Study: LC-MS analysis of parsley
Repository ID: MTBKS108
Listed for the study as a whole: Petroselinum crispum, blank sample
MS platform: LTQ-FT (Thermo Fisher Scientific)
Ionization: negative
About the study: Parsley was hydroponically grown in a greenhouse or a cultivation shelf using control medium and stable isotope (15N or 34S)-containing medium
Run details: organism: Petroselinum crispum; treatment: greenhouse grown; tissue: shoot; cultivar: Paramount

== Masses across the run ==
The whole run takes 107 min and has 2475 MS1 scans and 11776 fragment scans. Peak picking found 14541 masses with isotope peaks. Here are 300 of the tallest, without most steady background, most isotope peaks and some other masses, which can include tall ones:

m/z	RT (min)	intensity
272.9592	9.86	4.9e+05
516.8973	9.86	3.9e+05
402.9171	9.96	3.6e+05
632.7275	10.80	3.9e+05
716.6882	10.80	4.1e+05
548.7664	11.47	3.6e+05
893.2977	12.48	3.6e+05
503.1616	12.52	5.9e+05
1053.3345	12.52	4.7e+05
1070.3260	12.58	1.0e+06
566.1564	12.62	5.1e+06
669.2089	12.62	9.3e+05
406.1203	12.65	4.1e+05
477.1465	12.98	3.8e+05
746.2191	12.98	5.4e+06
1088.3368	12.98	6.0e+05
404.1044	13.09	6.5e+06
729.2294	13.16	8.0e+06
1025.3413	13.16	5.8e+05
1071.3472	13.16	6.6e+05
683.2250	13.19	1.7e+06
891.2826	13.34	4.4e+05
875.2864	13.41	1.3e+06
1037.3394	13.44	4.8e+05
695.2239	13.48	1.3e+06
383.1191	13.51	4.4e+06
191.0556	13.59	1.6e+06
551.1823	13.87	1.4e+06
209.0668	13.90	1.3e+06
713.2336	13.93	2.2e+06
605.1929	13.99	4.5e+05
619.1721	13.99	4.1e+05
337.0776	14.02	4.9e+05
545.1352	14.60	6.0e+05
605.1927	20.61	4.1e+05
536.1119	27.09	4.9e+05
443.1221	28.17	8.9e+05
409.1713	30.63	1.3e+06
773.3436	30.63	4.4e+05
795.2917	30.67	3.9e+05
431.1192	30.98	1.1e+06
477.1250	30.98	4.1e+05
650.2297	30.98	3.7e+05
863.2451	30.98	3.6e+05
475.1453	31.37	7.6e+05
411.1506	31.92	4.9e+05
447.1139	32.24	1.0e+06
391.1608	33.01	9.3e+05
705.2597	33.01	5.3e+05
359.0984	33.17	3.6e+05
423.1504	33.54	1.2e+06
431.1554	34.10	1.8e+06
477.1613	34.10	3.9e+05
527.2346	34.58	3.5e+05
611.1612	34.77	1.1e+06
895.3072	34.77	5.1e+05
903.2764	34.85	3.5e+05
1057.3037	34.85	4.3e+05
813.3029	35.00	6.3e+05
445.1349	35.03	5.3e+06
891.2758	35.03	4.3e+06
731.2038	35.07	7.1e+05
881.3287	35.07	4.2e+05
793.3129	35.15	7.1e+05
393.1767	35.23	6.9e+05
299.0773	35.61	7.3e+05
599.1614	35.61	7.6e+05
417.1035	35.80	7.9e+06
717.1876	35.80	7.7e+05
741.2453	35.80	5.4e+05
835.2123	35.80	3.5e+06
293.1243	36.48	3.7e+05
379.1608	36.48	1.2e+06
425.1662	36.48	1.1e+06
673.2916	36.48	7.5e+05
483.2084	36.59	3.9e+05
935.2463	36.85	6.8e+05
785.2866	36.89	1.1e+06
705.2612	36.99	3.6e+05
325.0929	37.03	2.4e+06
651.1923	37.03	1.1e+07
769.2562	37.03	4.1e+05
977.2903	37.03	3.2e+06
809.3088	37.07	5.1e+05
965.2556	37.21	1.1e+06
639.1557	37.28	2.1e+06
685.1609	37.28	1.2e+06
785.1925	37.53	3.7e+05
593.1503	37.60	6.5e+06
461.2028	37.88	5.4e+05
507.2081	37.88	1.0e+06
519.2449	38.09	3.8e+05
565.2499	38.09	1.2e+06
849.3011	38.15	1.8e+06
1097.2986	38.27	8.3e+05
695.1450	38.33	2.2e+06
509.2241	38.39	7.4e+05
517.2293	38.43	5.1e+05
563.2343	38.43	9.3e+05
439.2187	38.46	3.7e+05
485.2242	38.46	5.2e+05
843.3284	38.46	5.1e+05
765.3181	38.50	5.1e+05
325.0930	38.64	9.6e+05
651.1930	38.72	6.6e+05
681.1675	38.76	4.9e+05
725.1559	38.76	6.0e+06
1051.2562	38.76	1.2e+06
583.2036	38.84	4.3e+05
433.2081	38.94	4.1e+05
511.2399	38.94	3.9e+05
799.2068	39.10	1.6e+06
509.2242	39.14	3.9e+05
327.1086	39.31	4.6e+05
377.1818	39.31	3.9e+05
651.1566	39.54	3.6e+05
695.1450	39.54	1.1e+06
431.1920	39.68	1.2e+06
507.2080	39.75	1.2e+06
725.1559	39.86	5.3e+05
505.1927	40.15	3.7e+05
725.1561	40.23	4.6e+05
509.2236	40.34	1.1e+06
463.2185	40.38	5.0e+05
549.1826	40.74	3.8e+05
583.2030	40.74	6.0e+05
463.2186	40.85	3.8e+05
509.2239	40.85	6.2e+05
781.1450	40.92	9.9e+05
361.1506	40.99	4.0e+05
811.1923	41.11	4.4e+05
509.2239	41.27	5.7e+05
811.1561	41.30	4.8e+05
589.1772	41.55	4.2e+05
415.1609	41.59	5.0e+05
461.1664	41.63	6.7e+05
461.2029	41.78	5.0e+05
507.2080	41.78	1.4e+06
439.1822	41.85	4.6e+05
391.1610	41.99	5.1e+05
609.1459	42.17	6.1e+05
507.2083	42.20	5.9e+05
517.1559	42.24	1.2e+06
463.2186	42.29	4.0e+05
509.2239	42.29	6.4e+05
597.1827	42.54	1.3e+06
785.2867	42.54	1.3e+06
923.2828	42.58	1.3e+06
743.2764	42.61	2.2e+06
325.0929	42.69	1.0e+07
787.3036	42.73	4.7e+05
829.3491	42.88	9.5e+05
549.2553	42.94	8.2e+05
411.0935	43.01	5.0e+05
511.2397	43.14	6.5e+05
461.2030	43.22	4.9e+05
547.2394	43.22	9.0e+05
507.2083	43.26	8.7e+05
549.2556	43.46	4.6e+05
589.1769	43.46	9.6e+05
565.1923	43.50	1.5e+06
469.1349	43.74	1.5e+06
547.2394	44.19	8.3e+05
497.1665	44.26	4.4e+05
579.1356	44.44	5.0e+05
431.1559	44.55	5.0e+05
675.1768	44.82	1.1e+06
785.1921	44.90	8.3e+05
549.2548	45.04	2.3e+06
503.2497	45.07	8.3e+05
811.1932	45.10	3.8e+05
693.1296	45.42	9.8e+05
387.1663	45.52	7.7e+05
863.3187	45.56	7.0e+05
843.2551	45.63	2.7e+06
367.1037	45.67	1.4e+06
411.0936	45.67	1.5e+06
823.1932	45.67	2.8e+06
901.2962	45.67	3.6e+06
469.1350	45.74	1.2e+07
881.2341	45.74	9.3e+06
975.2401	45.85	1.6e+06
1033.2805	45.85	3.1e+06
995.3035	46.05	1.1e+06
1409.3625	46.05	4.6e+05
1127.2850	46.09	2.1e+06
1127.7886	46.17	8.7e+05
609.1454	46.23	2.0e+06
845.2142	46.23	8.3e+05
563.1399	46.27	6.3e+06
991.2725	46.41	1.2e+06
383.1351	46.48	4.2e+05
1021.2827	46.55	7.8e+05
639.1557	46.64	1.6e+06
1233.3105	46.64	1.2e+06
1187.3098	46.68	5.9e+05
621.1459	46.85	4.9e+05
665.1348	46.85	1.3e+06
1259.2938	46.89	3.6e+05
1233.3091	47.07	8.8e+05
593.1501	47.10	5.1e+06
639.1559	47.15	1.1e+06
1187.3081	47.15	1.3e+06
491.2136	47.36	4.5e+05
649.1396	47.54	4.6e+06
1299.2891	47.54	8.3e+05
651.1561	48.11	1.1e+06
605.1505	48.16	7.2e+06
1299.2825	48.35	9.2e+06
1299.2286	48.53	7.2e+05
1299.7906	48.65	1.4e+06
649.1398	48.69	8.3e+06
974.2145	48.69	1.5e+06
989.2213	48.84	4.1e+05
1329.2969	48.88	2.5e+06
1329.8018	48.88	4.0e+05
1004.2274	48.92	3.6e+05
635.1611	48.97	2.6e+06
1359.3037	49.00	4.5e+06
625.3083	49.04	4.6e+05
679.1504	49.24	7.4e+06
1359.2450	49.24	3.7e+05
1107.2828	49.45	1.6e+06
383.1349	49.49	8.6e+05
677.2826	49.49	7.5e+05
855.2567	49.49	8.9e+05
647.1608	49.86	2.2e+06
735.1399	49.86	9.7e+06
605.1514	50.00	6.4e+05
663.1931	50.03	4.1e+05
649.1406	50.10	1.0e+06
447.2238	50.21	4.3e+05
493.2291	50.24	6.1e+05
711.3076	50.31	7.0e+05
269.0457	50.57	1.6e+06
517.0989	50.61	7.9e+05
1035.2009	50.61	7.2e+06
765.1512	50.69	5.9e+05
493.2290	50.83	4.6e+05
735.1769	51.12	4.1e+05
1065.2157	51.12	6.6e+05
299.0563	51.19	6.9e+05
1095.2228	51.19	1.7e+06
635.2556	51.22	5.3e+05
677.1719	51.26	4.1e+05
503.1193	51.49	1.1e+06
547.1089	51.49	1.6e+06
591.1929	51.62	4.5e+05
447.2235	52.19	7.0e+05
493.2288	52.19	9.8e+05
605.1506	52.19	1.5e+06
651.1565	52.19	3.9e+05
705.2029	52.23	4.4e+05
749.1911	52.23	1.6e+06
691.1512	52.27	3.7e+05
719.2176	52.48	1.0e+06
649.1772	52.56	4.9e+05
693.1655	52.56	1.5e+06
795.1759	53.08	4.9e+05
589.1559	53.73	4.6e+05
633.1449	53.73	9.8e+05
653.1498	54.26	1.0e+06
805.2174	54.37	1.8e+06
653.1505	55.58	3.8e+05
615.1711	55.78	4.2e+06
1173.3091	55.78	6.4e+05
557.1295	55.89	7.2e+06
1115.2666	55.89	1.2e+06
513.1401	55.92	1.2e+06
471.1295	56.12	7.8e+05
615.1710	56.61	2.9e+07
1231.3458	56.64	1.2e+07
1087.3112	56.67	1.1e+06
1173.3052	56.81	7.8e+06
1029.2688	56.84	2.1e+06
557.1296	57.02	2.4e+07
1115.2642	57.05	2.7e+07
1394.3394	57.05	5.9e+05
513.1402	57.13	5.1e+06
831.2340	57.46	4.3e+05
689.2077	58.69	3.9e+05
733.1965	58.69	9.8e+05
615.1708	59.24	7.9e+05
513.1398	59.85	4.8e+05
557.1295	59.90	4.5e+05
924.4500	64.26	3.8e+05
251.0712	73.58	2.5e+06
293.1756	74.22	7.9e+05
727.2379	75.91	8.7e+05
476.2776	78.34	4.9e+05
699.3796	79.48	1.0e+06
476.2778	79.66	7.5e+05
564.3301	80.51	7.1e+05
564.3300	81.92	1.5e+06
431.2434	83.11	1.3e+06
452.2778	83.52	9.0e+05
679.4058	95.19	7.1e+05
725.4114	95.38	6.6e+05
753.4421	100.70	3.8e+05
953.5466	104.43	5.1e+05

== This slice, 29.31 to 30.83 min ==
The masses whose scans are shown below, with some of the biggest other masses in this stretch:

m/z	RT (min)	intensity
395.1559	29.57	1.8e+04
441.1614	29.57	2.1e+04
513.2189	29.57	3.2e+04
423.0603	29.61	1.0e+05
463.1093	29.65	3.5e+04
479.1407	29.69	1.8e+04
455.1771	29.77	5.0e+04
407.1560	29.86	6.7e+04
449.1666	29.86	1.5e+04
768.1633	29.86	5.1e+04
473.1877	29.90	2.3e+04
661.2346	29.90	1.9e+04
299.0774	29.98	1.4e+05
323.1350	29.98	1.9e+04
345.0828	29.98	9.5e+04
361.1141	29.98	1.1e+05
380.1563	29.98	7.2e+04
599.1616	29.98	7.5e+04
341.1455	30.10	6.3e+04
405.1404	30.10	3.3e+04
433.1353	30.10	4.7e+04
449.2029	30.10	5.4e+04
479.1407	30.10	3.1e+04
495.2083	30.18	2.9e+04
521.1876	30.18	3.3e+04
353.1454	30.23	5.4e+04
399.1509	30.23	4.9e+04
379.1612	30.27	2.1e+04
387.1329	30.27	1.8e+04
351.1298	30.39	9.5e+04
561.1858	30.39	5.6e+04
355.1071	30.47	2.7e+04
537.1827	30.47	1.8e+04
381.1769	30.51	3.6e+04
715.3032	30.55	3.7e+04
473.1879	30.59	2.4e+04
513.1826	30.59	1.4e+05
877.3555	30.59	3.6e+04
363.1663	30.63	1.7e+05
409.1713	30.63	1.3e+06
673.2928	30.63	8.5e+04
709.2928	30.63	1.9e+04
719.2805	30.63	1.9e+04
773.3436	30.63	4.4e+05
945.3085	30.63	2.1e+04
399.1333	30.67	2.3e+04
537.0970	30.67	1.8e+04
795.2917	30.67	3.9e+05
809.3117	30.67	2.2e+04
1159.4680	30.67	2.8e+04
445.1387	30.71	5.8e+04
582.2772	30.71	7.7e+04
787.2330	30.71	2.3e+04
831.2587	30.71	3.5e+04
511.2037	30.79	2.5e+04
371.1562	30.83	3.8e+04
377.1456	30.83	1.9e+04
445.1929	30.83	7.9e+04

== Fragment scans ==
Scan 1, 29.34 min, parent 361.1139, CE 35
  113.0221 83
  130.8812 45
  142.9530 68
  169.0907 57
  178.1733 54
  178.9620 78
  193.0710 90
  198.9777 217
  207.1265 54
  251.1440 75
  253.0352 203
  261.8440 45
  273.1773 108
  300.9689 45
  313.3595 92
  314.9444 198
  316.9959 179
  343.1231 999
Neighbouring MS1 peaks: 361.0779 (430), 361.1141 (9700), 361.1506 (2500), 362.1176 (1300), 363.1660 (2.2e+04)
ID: Ion formula probably C15H21O10-. Much of the strong signal is not assigned to this ion.

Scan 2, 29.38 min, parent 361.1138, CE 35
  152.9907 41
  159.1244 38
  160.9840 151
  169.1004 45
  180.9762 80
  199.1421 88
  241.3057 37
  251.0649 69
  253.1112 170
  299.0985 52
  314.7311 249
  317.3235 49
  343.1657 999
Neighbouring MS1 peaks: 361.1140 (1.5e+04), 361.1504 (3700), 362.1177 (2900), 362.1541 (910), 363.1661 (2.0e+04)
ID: Ion formula probably C15H21O10-. Another ion of the same compound would help confirm this. Much of the strong signal is not assigned to this ion.

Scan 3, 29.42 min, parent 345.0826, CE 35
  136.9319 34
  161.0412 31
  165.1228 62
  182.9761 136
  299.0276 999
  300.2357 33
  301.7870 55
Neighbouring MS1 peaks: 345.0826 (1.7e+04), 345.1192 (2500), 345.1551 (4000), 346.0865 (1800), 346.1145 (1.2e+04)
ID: Tentative formulas, best first: C8H18N4O9P-, score 0.09.

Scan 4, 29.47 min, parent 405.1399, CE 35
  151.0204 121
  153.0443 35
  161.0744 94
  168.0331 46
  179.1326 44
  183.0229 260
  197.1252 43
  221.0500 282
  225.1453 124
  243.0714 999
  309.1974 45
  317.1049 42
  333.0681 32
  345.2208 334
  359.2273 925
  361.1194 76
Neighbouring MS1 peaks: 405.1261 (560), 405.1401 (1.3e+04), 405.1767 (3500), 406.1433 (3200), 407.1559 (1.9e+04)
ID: Ion formula probably C17H25O11-. A better scan would help confirm this. Much of the strong signal is not assigned to this ion.

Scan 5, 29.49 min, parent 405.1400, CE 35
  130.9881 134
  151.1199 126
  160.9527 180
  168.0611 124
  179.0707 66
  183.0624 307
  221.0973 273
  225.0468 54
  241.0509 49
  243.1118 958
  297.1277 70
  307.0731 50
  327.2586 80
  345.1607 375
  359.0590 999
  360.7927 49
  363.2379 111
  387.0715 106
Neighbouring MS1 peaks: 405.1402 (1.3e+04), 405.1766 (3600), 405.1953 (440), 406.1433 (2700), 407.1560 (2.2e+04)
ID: Ion formula probably C17H25O11-. A better scan would help confirm this. Much of the strong signal is not assigned to this ion.

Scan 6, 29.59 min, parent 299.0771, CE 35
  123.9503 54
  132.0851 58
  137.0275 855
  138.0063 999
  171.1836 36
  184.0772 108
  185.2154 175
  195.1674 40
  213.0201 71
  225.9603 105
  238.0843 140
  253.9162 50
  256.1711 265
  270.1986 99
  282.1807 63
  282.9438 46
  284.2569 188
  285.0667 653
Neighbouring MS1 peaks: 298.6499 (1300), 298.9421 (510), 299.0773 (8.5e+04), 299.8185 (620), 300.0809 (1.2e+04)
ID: Ion formula probably C13H15O8-. Much of the strong signal is not assigned to this ion.

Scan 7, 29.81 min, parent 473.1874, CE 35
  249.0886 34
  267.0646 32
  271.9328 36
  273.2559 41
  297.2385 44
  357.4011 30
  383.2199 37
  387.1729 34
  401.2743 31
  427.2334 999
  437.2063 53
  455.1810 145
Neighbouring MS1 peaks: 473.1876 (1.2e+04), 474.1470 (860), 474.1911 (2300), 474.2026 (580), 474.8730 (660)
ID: Ion formula probably C18H33O14-. Another ion of the same compound would help confirm this. Much of the strong signal is not assigned to this ion.

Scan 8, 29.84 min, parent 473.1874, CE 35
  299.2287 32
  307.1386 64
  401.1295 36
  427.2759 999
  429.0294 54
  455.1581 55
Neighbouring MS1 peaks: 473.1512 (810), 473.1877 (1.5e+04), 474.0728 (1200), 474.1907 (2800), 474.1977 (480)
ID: Ion formula probably C18H33O14-. Another ion of the same compound would help confirm this. Much of the strong signal is not assigned to this ion.

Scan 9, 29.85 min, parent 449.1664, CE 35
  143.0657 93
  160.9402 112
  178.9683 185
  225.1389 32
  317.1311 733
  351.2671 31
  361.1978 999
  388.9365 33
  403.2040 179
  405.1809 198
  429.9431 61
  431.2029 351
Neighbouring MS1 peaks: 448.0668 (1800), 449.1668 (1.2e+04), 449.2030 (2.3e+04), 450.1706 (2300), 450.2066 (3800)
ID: Ion formula probably C19H29O12-. A better scan would help confirm this. Much of the strong signal is not assigned to this ion. The spectrum may be mixed.

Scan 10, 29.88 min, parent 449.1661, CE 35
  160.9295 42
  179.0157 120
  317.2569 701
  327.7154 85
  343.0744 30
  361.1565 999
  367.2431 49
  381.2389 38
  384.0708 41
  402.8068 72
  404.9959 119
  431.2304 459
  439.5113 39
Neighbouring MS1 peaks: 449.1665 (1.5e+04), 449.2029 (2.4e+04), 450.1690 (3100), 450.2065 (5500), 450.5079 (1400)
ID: Ion formula probably C19H29O12-. A better scan would help confirm this. Much of the strong signal is not assigned to this ion. The spectrum may be mixed.

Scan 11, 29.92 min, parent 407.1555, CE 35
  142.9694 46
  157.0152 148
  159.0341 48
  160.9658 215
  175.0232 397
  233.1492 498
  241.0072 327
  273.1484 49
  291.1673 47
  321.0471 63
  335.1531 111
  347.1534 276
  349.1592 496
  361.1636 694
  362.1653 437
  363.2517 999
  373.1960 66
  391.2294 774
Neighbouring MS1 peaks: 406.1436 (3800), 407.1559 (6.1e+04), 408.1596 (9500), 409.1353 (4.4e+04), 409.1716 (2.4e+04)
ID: Ion formula probably C17H27O11-. A better scan would help confirm this. Much of the strong signal is not assigned to this ion.

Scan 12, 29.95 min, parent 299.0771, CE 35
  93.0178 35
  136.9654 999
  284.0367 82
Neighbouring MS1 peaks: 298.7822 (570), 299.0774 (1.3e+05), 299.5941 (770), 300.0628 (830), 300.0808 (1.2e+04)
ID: Ion formula probably C13H15O8-. A better scan would help confirm this. Much of the strong signal is not assigned to this ion.

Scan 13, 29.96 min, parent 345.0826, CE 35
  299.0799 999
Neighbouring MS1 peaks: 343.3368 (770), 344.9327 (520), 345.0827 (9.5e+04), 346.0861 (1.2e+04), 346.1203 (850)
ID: Ion formula probably C14H17O10-. Another ion of the same compound would help confirm this.

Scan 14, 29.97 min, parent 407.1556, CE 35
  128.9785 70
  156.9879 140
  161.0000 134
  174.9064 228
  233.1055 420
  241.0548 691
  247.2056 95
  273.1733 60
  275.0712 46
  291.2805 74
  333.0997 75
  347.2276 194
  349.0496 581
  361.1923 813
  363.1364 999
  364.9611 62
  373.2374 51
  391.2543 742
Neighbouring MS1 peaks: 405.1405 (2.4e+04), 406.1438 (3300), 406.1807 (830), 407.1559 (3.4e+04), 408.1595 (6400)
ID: Ion formula probably C17H27O11-. A better scan would help confirm this. Much of the strong signal is not assigned to this ion.

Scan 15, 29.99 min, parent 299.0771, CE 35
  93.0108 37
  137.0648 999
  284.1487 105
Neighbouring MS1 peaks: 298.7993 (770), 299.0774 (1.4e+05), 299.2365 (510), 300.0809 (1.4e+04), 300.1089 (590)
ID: Ion formula probably C13H15O8-. Much of the strong signal is not assigned to this ion.

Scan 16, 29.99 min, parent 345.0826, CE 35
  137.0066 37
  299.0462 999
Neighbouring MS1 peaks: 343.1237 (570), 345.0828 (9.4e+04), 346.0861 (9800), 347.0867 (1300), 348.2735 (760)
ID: Ion formula probably C14H17O10-. Another ion of the same compound would help confirm this. Much of the strong signal is not assigned to this ion.

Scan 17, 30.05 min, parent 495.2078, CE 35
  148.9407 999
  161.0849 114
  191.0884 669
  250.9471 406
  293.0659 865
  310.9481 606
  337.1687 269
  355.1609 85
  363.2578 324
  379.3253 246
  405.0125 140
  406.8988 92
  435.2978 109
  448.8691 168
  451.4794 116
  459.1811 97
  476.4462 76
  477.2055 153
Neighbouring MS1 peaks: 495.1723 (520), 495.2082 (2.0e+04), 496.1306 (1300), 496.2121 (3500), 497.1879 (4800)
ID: Ion formula probably C21H35O13-. Another ion of the same compound would help confirm this. Much of the strong signal is not assigned to this ion.

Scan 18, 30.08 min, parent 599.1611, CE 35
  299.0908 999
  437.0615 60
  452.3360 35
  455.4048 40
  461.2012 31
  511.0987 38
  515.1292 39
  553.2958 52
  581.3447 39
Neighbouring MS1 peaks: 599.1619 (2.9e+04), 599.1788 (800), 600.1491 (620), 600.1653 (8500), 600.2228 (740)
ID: Ion formula C26H31O16-; adduct and structure open. A better scan would help confirm this.

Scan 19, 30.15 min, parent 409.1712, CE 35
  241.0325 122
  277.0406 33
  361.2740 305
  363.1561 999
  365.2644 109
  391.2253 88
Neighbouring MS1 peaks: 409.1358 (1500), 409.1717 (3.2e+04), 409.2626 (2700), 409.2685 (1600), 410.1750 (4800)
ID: Ion formula probably C17H29O11-. A better scan would help confirm this. Much of the strong signal is not assigned to this ion.

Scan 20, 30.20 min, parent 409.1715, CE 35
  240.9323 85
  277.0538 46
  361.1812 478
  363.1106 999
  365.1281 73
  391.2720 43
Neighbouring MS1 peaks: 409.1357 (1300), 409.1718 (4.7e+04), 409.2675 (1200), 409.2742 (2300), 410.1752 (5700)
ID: Ion formula probably C17H29O11-. A better scan would help confirm this. Much of the strong signal is not assigned to this ion.

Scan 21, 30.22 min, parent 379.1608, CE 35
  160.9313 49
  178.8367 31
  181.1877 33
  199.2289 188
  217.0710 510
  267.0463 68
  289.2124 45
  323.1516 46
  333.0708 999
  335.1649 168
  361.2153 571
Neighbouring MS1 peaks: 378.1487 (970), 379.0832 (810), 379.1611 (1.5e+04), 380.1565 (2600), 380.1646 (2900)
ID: Ion formula C16H27O10-; adduct and structure open. A better scan would help confirm this. Much of the strong signal is not assigned to this ion.

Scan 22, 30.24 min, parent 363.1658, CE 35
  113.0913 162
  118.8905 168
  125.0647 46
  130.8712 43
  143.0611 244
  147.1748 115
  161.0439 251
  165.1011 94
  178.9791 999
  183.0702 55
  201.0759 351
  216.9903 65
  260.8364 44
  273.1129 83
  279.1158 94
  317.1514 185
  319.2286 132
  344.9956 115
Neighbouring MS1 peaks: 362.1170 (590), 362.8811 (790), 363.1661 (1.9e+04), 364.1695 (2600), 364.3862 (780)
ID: Ion formula probably C16H27O9-. Another ion of the same compound would help confirm this. Much of the strong signal is not assigned to this ion.

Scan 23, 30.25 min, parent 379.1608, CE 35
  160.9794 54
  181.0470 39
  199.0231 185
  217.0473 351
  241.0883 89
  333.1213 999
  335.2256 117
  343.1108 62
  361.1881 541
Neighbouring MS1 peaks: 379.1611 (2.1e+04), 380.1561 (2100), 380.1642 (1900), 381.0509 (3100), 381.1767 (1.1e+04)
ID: Ion formula C16H27O10-; adduct and structure open. A better scan would help confirm this.

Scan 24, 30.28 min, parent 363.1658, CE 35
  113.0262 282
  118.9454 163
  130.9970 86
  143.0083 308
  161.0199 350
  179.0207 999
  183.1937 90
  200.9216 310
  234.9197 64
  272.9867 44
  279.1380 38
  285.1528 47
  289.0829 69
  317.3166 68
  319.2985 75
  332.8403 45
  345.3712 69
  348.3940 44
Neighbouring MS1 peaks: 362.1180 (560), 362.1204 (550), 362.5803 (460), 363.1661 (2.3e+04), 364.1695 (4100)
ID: Ion formula probably C16H27O9-. Another ion of the same compound would help confirm this. Much of the strong signal is not assigned to this ion.

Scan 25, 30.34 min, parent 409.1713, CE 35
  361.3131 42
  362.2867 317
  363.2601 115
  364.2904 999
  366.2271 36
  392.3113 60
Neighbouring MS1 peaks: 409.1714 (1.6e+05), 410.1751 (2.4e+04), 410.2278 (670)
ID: Ion formula probably C17H29O11-. A better scan would help confirm this. Much of the strong signal is not assigned to this ion.

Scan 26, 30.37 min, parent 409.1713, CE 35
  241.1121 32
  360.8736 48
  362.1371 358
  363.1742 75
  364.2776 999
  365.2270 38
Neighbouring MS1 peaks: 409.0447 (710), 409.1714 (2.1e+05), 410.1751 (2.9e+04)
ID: Ion formula probably C17H29O11-. A better scan would help confirm this. Much of the strong signal is not assigned to this ion.

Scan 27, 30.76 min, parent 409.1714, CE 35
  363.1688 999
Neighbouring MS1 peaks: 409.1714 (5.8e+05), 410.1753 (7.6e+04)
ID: Ion formula probably C17H29O11-. A better scan would help confirm this.

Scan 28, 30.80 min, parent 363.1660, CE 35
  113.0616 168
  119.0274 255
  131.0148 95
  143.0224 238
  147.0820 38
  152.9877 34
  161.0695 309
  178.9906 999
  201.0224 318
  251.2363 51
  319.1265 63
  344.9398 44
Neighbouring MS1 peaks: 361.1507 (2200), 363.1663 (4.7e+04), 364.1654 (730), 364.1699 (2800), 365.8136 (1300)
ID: Ion formula probably C16H27O9-. Another ion of the same compound would help confirm this. Much of the strong signal is not assigned to this ion.

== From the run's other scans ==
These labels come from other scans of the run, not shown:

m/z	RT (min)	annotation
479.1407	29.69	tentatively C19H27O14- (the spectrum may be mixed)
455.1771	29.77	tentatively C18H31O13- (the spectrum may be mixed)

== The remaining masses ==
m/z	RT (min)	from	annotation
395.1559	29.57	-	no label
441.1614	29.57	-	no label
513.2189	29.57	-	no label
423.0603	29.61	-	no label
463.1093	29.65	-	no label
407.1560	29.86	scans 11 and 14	tentatively C17H27O11- (the spectrum may be mixed)
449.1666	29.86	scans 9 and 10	tentatively C19H29O12- (the spectrum may be mixed)
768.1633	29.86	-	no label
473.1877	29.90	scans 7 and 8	tentatively C18H33O14- (the spectrum may be mixed)
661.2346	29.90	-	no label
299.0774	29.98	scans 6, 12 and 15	tentatively C13H15O8- (the spectrum may be mixed)
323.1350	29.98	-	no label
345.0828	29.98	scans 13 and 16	tentatively C14H17O10-
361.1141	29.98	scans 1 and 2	tentatively C15H21O10- (the spectrum may be mixed)
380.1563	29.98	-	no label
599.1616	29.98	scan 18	probably C26H31O16-
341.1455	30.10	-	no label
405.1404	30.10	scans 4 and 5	tentatively C17H25O11- (the spectrum may be mixed)
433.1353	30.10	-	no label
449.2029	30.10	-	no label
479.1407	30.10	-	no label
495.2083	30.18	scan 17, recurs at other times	tentatively C21H35O13- (the spectrum may be mixed) (perhaps background, or a peak's tail)
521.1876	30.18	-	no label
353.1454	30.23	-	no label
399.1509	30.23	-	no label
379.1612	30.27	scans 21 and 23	probably C16H27O10- (the spectrum may be mixed)
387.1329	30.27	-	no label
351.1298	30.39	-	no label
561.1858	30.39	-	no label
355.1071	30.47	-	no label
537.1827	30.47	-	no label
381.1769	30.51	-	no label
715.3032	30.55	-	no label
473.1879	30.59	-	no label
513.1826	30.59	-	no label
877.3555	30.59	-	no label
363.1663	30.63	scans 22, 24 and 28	tentatively C16H27O9- (the spectrum may be mixed)
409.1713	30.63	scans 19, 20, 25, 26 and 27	tentatively C17H29O11- (the spectrum may be mixed)
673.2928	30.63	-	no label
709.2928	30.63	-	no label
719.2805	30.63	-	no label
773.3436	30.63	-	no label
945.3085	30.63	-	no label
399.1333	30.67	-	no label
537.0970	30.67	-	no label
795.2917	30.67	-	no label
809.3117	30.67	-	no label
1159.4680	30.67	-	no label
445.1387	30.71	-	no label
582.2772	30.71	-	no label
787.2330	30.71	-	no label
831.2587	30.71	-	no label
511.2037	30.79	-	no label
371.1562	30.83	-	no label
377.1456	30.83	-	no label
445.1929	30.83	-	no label